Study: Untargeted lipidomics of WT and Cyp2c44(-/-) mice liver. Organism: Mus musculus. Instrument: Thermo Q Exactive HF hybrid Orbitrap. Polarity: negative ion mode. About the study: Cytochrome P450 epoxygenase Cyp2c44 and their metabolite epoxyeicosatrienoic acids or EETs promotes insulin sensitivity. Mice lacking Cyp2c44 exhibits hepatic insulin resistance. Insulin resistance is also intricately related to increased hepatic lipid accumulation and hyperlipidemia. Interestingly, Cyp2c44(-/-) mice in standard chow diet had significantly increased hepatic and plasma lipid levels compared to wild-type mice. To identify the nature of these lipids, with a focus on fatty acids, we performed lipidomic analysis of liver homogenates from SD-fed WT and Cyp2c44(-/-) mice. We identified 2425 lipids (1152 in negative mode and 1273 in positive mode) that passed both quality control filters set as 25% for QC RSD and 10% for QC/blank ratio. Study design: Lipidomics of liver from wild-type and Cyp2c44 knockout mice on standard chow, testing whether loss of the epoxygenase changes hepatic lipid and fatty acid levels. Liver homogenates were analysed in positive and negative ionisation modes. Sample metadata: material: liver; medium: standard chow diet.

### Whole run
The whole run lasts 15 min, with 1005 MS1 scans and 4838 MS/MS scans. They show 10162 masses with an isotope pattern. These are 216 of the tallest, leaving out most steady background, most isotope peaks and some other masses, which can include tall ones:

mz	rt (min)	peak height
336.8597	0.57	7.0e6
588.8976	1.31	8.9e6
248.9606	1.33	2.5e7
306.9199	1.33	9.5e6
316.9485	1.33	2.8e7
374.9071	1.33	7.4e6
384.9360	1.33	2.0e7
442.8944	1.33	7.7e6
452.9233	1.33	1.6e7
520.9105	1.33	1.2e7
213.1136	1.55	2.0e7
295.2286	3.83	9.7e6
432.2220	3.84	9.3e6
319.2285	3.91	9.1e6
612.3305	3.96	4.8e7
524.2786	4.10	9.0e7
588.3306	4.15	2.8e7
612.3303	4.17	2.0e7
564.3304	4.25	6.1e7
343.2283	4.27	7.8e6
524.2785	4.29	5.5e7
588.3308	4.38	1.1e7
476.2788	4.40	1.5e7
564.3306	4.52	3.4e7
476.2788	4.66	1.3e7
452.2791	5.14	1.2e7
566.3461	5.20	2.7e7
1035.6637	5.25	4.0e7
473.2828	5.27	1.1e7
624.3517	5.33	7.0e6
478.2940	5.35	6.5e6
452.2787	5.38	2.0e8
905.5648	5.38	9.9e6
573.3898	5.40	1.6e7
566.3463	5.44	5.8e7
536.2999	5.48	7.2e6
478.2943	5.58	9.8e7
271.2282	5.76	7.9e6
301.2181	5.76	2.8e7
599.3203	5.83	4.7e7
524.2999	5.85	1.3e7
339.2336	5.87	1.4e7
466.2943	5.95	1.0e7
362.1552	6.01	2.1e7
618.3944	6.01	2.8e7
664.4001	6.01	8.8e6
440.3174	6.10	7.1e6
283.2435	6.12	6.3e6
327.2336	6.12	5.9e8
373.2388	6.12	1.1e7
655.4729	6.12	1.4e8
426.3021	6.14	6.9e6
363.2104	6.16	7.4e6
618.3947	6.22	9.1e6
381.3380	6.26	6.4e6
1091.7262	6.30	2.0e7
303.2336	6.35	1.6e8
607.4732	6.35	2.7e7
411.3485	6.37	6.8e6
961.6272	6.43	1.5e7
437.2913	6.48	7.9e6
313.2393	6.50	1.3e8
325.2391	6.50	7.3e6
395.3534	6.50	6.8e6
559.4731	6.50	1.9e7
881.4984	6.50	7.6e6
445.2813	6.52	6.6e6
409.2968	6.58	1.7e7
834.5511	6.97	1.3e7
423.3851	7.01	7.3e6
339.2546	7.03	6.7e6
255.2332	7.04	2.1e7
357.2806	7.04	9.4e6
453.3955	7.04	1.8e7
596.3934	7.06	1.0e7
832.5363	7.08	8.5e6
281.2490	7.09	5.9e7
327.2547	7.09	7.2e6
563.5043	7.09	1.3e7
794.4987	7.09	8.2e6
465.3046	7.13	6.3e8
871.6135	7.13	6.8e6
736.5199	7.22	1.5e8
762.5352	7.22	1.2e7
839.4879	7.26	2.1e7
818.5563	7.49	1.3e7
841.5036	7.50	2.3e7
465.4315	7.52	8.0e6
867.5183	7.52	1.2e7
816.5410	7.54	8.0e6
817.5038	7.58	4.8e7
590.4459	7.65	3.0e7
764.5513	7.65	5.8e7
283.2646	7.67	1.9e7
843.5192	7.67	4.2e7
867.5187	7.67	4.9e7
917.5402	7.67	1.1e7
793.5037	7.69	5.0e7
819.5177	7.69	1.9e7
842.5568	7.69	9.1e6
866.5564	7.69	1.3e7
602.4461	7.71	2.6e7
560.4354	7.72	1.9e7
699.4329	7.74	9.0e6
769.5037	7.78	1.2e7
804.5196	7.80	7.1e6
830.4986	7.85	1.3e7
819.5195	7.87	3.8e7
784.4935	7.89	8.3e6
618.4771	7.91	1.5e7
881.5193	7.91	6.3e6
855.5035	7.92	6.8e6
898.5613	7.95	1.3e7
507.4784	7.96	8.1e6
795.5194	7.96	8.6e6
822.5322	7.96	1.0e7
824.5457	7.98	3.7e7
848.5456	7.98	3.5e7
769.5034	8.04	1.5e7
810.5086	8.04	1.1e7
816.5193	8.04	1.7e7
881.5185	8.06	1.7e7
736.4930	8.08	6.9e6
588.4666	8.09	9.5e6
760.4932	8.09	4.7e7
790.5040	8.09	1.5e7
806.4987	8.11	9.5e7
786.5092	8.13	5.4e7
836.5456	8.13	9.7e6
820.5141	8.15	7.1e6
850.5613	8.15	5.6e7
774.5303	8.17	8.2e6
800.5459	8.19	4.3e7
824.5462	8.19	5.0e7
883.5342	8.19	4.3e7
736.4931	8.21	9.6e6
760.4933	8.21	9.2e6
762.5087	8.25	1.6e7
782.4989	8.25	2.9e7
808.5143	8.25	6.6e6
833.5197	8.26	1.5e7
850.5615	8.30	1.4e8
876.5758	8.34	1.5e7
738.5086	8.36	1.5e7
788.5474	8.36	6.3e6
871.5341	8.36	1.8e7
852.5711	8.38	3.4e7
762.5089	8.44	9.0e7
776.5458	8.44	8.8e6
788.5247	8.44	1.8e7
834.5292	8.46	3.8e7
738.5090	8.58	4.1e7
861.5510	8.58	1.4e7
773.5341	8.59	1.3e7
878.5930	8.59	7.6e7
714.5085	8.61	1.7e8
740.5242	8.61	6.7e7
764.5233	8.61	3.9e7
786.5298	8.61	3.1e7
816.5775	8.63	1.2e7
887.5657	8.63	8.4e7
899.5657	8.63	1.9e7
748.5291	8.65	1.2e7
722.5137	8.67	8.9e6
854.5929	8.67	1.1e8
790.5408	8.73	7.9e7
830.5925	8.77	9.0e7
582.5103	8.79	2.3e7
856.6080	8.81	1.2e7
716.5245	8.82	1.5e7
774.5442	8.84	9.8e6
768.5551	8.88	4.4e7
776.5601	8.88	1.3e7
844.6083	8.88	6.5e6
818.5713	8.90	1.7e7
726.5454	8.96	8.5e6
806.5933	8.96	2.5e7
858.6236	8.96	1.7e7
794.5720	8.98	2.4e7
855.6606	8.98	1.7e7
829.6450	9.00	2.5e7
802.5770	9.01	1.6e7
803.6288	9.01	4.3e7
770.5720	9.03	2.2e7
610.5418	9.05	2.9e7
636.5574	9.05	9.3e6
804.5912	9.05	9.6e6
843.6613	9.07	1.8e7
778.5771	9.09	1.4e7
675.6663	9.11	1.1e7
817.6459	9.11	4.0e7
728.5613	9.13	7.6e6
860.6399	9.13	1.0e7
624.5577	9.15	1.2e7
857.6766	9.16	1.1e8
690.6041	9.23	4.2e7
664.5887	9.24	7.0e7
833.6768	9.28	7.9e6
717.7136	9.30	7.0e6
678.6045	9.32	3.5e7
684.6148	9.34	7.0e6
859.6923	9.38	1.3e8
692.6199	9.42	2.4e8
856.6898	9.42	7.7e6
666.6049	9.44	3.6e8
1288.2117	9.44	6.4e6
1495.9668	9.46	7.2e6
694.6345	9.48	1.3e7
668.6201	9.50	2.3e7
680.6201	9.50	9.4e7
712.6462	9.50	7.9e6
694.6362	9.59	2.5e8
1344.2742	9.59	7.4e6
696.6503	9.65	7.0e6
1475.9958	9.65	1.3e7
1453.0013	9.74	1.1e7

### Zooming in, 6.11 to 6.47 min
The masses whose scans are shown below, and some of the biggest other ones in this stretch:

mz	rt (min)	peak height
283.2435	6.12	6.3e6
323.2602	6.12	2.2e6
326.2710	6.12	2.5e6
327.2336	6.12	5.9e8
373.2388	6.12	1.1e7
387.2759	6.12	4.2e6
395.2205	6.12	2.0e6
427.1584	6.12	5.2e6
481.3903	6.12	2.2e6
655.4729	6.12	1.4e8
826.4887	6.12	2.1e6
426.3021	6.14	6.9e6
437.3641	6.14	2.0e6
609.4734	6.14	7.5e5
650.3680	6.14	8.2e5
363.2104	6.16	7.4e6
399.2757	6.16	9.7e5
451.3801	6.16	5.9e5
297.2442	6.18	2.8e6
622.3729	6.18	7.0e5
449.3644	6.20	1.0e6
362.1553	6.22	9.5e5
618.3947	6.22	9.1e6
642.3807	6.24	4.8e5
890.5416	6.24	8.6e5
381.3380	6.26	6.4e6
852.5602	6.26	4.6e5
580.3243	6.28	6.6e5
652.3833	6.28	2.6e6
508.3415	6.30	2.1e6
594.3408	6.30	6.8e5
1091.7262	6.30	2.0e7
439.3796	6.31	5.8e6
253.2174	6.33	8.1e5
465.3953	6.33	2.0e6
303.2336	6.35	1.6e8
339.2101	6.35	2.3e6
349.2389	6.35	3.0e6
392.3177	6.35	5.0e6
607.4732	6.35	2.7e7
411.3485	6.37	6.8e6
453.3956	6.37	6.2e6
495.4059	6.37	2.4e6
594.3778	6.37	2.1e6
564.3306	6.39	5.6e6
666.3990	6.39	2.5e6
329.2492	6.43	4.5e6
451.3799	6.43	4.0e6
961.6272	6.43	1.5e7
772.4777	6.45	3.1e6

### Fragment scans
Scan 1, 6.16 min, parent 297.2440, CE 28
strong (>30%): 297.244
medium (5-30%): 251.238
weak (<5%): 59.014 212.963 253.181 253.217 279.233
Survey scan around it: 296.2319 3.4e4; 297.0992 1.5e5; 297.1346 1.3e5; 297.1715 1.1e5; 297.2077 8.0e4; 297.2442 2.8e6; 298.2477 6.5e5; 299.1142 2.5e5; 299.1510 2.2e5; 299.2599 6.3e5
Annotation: Composition C18H33O3-; not identified further. Confidence 1.00.
Peaks:
  59.014: C2H3O2-
  251.238: C17H31O- loss of CH2O2
  279.233: C18H31O2- loss of H2O
  297.244: C18H33O3- (precursor)

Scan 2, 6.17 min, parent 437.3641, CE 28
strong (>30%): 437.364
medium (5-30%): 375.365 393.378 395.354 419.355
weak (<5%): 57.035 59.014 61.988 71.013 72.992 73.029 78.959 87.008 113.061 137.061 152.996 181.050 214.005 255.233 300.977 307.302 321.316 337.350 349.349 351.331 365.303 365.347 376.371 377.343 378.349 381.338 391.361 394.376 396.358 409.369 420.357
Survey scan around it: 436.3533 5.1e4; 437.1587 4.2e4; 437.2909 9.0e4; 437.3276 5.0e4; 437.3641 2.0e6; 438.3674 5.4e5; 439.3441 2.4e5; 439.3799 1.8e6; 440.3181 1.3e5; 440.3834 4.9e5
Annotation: Composition C27H49O4-; not identified further. Confidence 1.00.
Peaks:
  57.035: C3H5O-
  59.014: C2H3O2-
  72.992: C2HO3-
  73.029: C3H5O2-
  87.008: C3H3O3-
  113.061: C6H9O2-
  137.061: C8H9O2-
  255.233: C16H31O2- loss of C11H18O2
  307.302: C21H39O- loss of C6H10O3
  321.316: C22H41O- loss of C5H8O3
  349.349: C24H45O- loss of C3H4O3
  375.365: C26H47O- loss of CH2O3
  377.343: C25H45O2- loss of C2H4O2
  381.338: C24H45O3- loss of C3H4O
  395.354: C25H47O3- loss of C2H2O
  409.369: C26H49O3- loss of CO
  419.355: C27H47O3- loss of H2O
  437.364: C27H49O4- (precursor)

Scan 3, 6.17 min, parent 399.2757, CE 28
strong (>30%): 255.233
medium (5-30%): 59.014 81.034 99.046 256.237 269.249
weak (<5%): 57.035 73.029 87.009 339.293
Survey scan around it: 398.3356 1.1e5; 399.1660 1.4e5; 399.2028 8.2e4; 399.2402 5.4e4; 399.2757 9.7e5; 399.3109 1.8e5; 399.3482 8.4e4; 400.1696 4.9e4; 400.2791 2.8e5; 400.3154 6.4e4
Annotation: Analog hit: Ascorbyl palmitate | CCCCCCCCCCCCCCCC(=O)OCC(O)C1OC(=O)C(O)=C1O | [M-H]- | delta -13.9793 | +H2 -O. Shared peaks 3, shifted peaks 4. So [M-H]- of C22H40O6. The scaffold is a hypothesis.
Peaks:
  57.035: C3H5O-
  59.014: C2H3O2-
  73.029: C3H5O2-
  87.009: C3H3O3-
  255.233: C16H31O2- loss of C6H8O4

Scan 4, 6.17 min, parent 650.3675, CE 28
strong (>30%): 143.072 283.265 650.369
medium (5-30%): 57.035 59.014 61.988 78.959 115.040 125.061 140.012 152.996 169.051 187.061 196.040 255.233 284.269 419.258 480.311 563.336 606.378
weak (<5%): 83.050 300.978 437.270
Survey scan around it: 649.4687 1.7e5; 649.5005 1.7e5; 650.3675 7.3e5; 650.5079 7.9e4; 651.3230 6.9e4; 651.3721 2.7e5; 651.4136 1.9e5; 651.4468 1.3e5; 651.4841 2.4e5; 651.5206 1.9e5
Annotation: Composition C31H57NO11P-; not identified further. Confidence 0.97. Class: Glycerophospholipids.
Peaks:
  57.035: C3H5O-
  59.014: C2H3O2-
  78.959: O3P-
  115.040: C5H7O3-
  125.061: C7H9O2-
  140.012: C2H7NO4P-
  143.072: C7H11O3-
  152.996: C3H6O5P-
  169.051: C8H9O4-
  187.061: C8H11O5-
  255.233: C16H31O2-
  283.265: C18H35O2-
  419.258: C21H40O6P-
  563.336: C28H52O9P- loss of C3H5NO2
  606.378: C30H57NO9P- loss of CO2
  650.369: C31H57NO11P- (precursor)

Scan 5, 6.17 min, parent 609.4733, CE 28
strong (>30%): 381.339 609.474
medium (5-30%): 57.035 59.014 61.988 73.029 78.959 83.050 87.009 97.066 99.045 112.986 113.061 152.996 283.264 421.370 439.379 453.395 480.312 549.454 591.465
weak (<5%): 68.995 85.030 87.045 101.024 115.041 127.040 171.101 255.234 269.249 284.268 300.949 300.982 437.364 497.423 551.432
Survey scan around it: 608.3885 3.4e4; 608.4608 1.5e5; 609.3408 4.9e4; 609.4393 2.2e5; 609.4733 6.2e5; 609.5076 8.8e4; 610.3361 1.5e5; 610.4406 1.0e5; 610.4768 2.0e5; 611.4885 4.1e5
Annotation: Precursor ion composition C36H65O7-; no structure assigned.
Peaks:
  57.035: C3H5O-
  59.014: C2H3O2-
  73.029: C3H5O2-
  83.050: C5H7O-
  85.030: C4H5O2-
  87.009: C3H3O3-
  87.045: C4H7O2-
  97.066: C6H9O-
  99.045: C5H7O2-
  101.024: C4H5O3-
  113.061: C6H9O2-
  115.041: C5H7O3-
  127.040: C6H7O3-
  255.234: C16H31O2-
  269.249: C17H33O2-
  283.264: C18H35O2-
  381.339: C24H45O3-
  421.370: C27H49O3- loss of C9H16O4
  437.364: C27H49O4- loss of C9H16O3
  439.379: C27H51O4- loss of C9H14O3
  453.395: C28H53O4- loss of C8H12O3
  497.423: C30H57O5- loss of C6H8O2
  549.454: C34H61O5- loss of C2H4O2
  551.432: C33H59O6- loss of C3H6O
  591.465: C36H63O6- loss of H2O
  609.474: C36H65O7- (precursor)

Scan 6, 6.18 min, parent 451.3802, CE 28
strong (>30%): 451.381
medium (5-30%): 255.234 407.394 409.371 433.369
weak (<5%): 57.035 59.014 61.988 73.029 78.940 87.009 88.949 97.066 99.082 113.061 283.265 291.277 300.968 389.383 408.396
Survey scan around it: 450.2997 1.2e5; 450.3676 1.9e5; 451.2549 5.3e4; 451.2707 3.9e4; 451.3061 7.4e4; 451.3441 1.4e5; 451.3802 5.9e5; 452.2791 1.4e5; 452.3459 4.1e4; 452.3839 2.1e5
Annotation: Composition C28H51O4-; not identified further. Confidence 0.97.
Peaks:
  57.035: C3H5O-
  59.014: C2H3O2-
  73.029: C3H5O2-
  87.009: C3H3O3-
  97.066: C6H9O-
  99.082: C6H11O-
  113.061: C6H9O2-
  255.234: C16H31O2- loss of C12H20O2
  283.265: C18H35O2- loss of C10H16O2
  409.371: C26H49O3- loss of C2H2O
  433.369: C28H49O3- loss of H2O
  451.381: C28H51O4- (precursor)

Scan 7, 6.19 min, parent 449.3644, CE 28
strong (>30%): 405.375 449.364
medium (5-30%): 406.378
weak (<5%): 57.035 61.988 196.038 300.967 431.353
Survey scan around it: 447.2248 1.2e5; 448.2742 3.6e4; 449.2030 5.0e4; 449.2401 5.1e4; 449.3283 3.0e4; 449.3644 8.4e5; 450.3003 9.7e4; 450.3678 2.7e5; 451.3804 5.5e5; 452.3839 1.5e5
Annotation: C28H49O4-; most likely C28H50O4 as [M-H]-. No structure assigned. Confidence 0.99. Class: Fatty Acyls.
Peaks:
  405.375: C27H49O2- loss of CO2
  431.353: C28H47O3- loss of H2O
  449.364: C28H49O4- (precursor)
Ranked candidates for C28H50O4 [M-H]-:
  CCCCCCCCCCCCCCCCC1(C(=O)O)CC=CCC1(CC(C)C)C(=O)O (0.06)
  1-heptadecyl-2-propylcyclohex-4-ene-1,2-dicarboxylic acid, CCCCCCCCCCCCCCCCCC1(C(=O)O)CC=CCC1(CCC)C(=O)O (0.03)
  none of these (0.91)

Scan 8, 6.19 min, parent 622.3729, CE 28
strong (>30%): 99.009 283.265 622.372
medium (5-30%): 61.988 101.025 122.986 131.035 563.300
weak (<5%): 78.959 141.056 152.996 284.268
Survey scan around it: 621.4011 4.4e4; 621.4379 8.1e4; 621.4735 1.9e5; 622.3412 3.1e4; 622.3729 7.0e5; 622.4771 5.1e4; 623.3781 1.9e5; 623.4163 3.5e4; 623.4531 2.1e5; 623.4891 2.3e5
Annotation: Tentatively the lipid PC 22:1;O2 (C30H58NO10P, [M-H]-). Confidence 0.53.
Peaks:
  78.959: O3P-
  99.009: C4H3O3-
  101.025: C4H5O3-
  122.986: C2H4O4P-
  131.035: C5H7O4-
  152.996: C3H6O5P-
  283.265: C18H35O2-
  563.300: C27H48O10P- loss of C3H9N
  622.372: C30H57NO10P- (precursor)

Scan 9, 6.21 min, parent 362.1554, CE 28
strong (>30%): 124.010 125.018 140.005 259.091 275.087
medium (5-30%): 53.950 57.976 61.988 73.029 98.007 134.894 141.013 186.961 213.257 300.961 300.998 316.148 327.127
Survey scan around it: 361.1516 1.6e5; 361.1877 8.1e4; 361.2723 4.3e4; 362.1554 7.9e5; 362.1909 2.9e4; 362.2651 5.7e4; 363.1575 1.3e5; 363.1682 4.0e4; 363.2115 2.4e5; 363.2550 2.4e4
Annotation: Formula candidates: C18H24N3O3S- 0.85. If C18H24N3O3S-: assigned product ions: 316.148 C17H22N3OS-, 275.087 C14H15N2O2S-, 259.091 C14H15N2OS-, 141.013 C5H5N2OS-, 125.018 C5H5N2S-, 98.007 C4H4NS-, 73.029 C3H5O2-, 57.976 CNS-.

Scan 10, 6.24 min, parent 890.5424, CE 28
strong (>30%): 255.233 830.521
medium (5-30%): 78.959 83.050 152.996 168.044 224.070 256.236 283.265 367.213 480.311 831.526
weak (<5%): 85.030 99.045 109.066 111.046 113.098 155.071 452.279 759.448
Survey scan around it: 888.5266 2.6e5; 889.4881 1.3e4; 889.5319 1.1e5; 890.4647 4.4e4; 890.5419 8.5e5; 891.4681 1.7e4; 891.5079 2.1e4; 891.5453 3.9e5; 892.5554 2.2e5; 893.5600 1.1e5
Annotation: Mass differences fit C2H4O2 to 830.521. Low-mass fragments fit 83.050 C5H7O-.

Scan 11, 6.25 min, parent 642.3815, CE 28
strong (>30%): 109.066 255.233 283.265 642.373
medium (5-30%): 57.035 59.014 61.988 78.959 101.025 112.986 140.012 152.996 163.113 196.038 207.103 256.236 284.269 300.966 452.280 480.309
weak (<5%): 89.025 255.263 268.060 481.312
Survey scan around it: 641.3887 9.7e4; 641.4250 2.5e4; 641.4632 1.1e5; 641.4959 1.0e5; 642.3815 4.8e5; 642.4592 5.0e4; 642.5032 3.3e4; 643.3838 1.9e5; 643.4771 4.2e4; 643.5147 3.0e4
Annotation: Low-mass fragments fit 163.113 C11H15O-, 109.066 C7H9O-, 101.025 C4H5O3-, 89.025 C3H5O3-, 59.014 C2H3O2-, 57.035 C3H5O-. Formula candidates: C30H61NO9PS- 0.09.

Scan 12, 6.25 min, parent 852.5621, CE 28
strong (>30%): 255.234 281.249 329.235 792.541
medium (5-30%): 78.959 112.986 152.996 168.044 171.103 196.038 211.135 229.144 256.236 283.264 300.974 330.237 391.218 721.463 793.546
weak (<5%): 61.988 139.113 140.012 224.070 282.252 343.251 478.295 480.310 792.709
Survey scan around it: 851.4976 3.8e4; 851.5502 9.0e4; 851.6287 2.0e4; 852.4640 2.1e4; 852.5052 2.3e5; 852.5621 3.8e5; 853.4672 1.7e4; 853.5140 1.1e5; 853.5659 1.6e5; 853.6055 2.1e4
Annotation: Tentatively the lipid PC 34:1;O3 (C42H82NO11P, [M+HCOO]-). Confidence 0.52.
Peaks:
  78.959: O3P-
  152.996: C3H6O5P-
  168.044: C4H11NO4P-
  171.103: C9H15O3-
  196.038: C5H11NO5P-
  211.135: C12H19O3-
  229.144: C12H21O4-
  255.234: C16H31O2-
  281.249: C18H33O2-
  283.264: C18H35O2-
  329.235: C18H33O5-
  792.541: C41H79NO11P- loss of C2H4O2

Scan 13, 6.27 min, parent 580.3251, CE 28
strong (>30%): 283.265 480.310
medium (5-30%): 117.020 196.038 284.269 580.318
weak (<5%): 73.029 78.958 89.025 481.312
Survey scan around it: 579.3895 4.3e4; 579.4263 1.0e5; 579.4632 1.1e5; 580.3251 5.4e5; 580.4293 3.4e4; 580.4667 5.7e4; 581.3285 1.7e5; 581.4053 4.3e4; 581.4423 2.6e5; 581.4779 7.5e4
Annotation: Tentatively the lipid PE 22:1;O2 (C27H52NO10P, [M-H]-). Confidence 0.51.
Peaks:
  89.025: C3H5O3-
  117.020: C4H5O4-
  196.038: C5H11NO5P-
  283.265: C18H35O2-
  480.310: C23H47NO7P- loss of C4H4O3

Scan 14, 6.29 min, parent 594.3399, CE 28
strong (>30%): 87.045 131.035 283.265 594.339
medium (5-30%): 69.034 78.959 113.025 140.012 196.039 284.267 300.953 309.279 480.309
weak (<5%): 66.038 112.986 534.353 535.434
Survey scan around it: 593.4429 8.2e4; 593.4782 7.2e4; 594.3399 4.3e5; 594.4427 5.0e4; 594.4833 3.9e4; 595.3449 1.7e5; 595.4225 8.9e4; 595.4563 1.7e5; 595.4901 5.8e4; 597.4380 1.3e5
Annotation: Low-mass fragments fit 131.035 C5H7O4-, 113.025 C5H5O3-, 87.045 C4H7O2-. Often a marker: 113.025 (hexuronic acid or hexose fragment); isomers are possible. Formula candidates: C30H48N3O9- 0.40.

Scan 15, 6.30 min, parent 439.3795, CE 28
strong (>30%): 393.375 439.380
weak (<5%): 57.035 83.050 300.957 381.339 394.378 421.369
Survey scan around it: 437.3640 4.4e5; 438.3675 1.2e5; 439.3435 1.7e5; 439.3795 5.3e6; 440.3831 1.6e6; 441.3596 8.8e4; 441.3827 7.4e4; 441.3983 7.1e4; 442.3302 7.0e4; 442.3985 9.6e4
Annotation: Composition C27H51O4-; not identified further. Confidence 1.00.
Peaks:
  57.035: C3H5O-
  393.375: C26H49O2- loss of CH2O2
  439.380: C27H51O4- (precursor)

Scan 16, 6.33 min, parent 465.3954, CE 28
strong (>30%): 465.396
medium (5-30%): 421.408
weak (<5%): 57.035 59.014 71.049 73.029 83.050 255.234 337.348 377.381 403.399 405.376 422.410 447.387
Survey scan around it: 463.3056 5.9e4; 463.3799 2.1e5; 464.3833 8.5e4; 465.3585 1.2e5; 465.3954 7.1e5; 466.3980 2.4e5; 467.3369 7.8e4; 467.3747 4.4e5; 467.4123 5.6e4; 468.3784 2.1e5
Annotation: C29H53O4-; most likely C29H54O4 as [M-H]-. No structure assigned.

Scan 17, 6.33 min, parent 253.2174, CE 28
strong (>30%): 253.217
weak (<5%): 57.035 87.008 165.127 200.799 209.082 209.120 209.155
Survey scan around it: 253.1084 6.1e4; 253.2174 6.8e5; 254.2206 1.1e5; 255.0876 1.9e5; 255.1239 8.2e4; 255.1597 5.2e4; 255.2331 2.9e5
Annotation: C16H29O2-; most likely C16H30O2 as [M-H]-. No structure assigned. Confidence 0.74.
Peaks:
  57.035: C3H5O- loss of C13H24O
  209.155: C13H21O2- loss of C3H8
  253.217: C16H29O2- (precursor)

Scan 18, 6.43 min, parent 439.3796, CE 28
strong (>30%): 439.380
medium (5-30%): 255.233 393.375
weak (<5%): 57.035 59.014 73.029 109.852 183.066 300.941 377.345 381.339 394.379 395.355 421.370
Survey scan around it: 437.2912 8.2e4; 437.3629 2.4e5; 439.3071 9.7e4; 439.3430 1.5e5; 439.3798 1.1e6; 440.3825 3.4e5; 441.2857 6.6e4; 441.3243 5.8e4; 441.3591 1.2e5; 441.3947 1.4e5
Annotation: Composition C27H51O4-; not identified further. Confidence 0.99.
Peaks:
  57.035: C3H5O-
  59.014: C2H3O2-
  73.029: C3H5O2-
  255.233: C16H31O2- loss of C11H20O2
  381.339: C24H45O3- loss of C3H6O
  393.375: C26H49O2- loss of CH2O2
  395.355: C25H47O3- loss of C2H4O
  421.370: C27H49O3- loss of H2O
  439.380: C27H51O4- (precursor)

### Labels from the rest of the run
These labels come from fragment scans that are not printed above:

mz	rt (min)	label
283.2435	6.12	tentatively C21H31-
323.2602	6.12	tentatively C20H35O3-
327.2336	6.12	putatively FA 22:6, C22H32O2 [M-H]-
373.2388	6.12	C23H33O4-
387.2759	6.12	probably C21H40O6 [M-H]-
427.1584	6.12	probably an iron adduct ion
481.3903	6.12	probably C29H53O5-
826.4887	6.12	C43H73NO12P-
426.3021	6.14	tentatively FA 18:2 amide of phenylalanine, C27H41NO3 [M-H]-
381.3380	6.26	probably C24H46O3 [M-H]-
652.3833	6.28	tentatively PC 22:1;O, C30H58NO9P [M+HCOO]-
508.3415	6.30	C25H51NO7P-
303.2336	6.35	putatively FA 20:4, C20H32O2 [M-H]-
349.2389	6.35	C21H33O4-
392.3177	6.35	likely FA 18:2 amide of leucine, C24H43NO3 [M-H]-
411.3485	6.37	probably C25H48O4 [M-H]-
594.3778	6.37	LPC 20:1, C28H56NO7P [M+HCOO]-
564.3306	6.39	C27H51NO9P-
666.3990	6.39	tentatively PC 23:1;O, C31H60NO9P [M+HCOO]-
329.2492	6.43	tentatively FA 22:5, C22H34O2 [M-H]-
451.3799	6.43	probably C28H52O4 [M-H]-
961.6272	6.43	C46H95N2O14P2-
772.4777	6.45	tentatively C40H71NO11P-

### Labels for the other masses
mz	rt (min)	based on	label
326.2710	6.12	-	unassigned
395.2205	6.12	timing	probably [M-H+HCOONa]- of the molecule that gives 327.2336 (putatively FA 22:6)
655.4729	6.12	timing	probably [2M-H]- of the molecule that gives 327.2336 (putatively FA 22:6)
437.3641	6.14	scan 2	C27H49O4-
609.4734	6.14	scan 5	C36H65O7-
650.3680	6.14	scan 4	C31H57NO11P-
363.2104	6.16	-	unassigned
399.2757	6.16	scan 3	probably C22H40O6 [M-H]-
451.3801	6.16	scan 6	C28H51O4-
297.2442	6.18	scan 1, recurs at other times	C18H33O3- (perhaps background, or a peak's tail)
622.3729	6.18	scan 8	tentatively PC 22:1;O2, C30H58NO10P [M-H]-
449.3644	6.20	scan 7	probably C28H50O4 [M-H]-
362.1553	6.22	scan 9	unassigned
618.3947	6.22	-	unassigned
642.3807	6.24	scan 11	unassigned
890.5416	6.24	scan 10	unassigned
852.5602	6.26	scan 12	tentatively PC 34:1;O3, C42H82NO11P [M+HCOO]-
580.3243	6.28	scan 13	tentatively PE 22:1;O2, C27H52NO10P [M-H]-
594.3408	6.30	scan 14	unassigned
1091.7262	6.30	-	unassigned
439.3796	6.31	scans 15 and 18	C27H51O4-
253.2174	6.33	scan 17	probably C16H30O2 [M-H]-
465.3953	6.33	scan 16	probably C29H54O4 [M-H]-
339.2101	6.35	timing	probably [M+Cl]- of the molecule that gives 303.2336 (putatively FA 20:4)
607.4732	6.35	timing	probably [2M-H]- of the molecule that gives 303.2336 (putatively FA 20:4)
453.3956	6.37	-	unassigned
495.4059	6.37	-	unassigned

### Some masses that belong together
- At 6.12 min, 3 masses probably come from one molecule, putatively FA 22:6 (C22H32O2): 327.2336 [M-H]-, 395.2205 [M-H+HCOONa]- and 655.4729 [2M-H]-.
- At 6.35 min, 3 masses probably come from one molecule, putatively FA 20:4 (C20H32O2): 303.2336 [M-H]-, 339.2101 [M+Cl]- and 607.4732 [2M-H]-.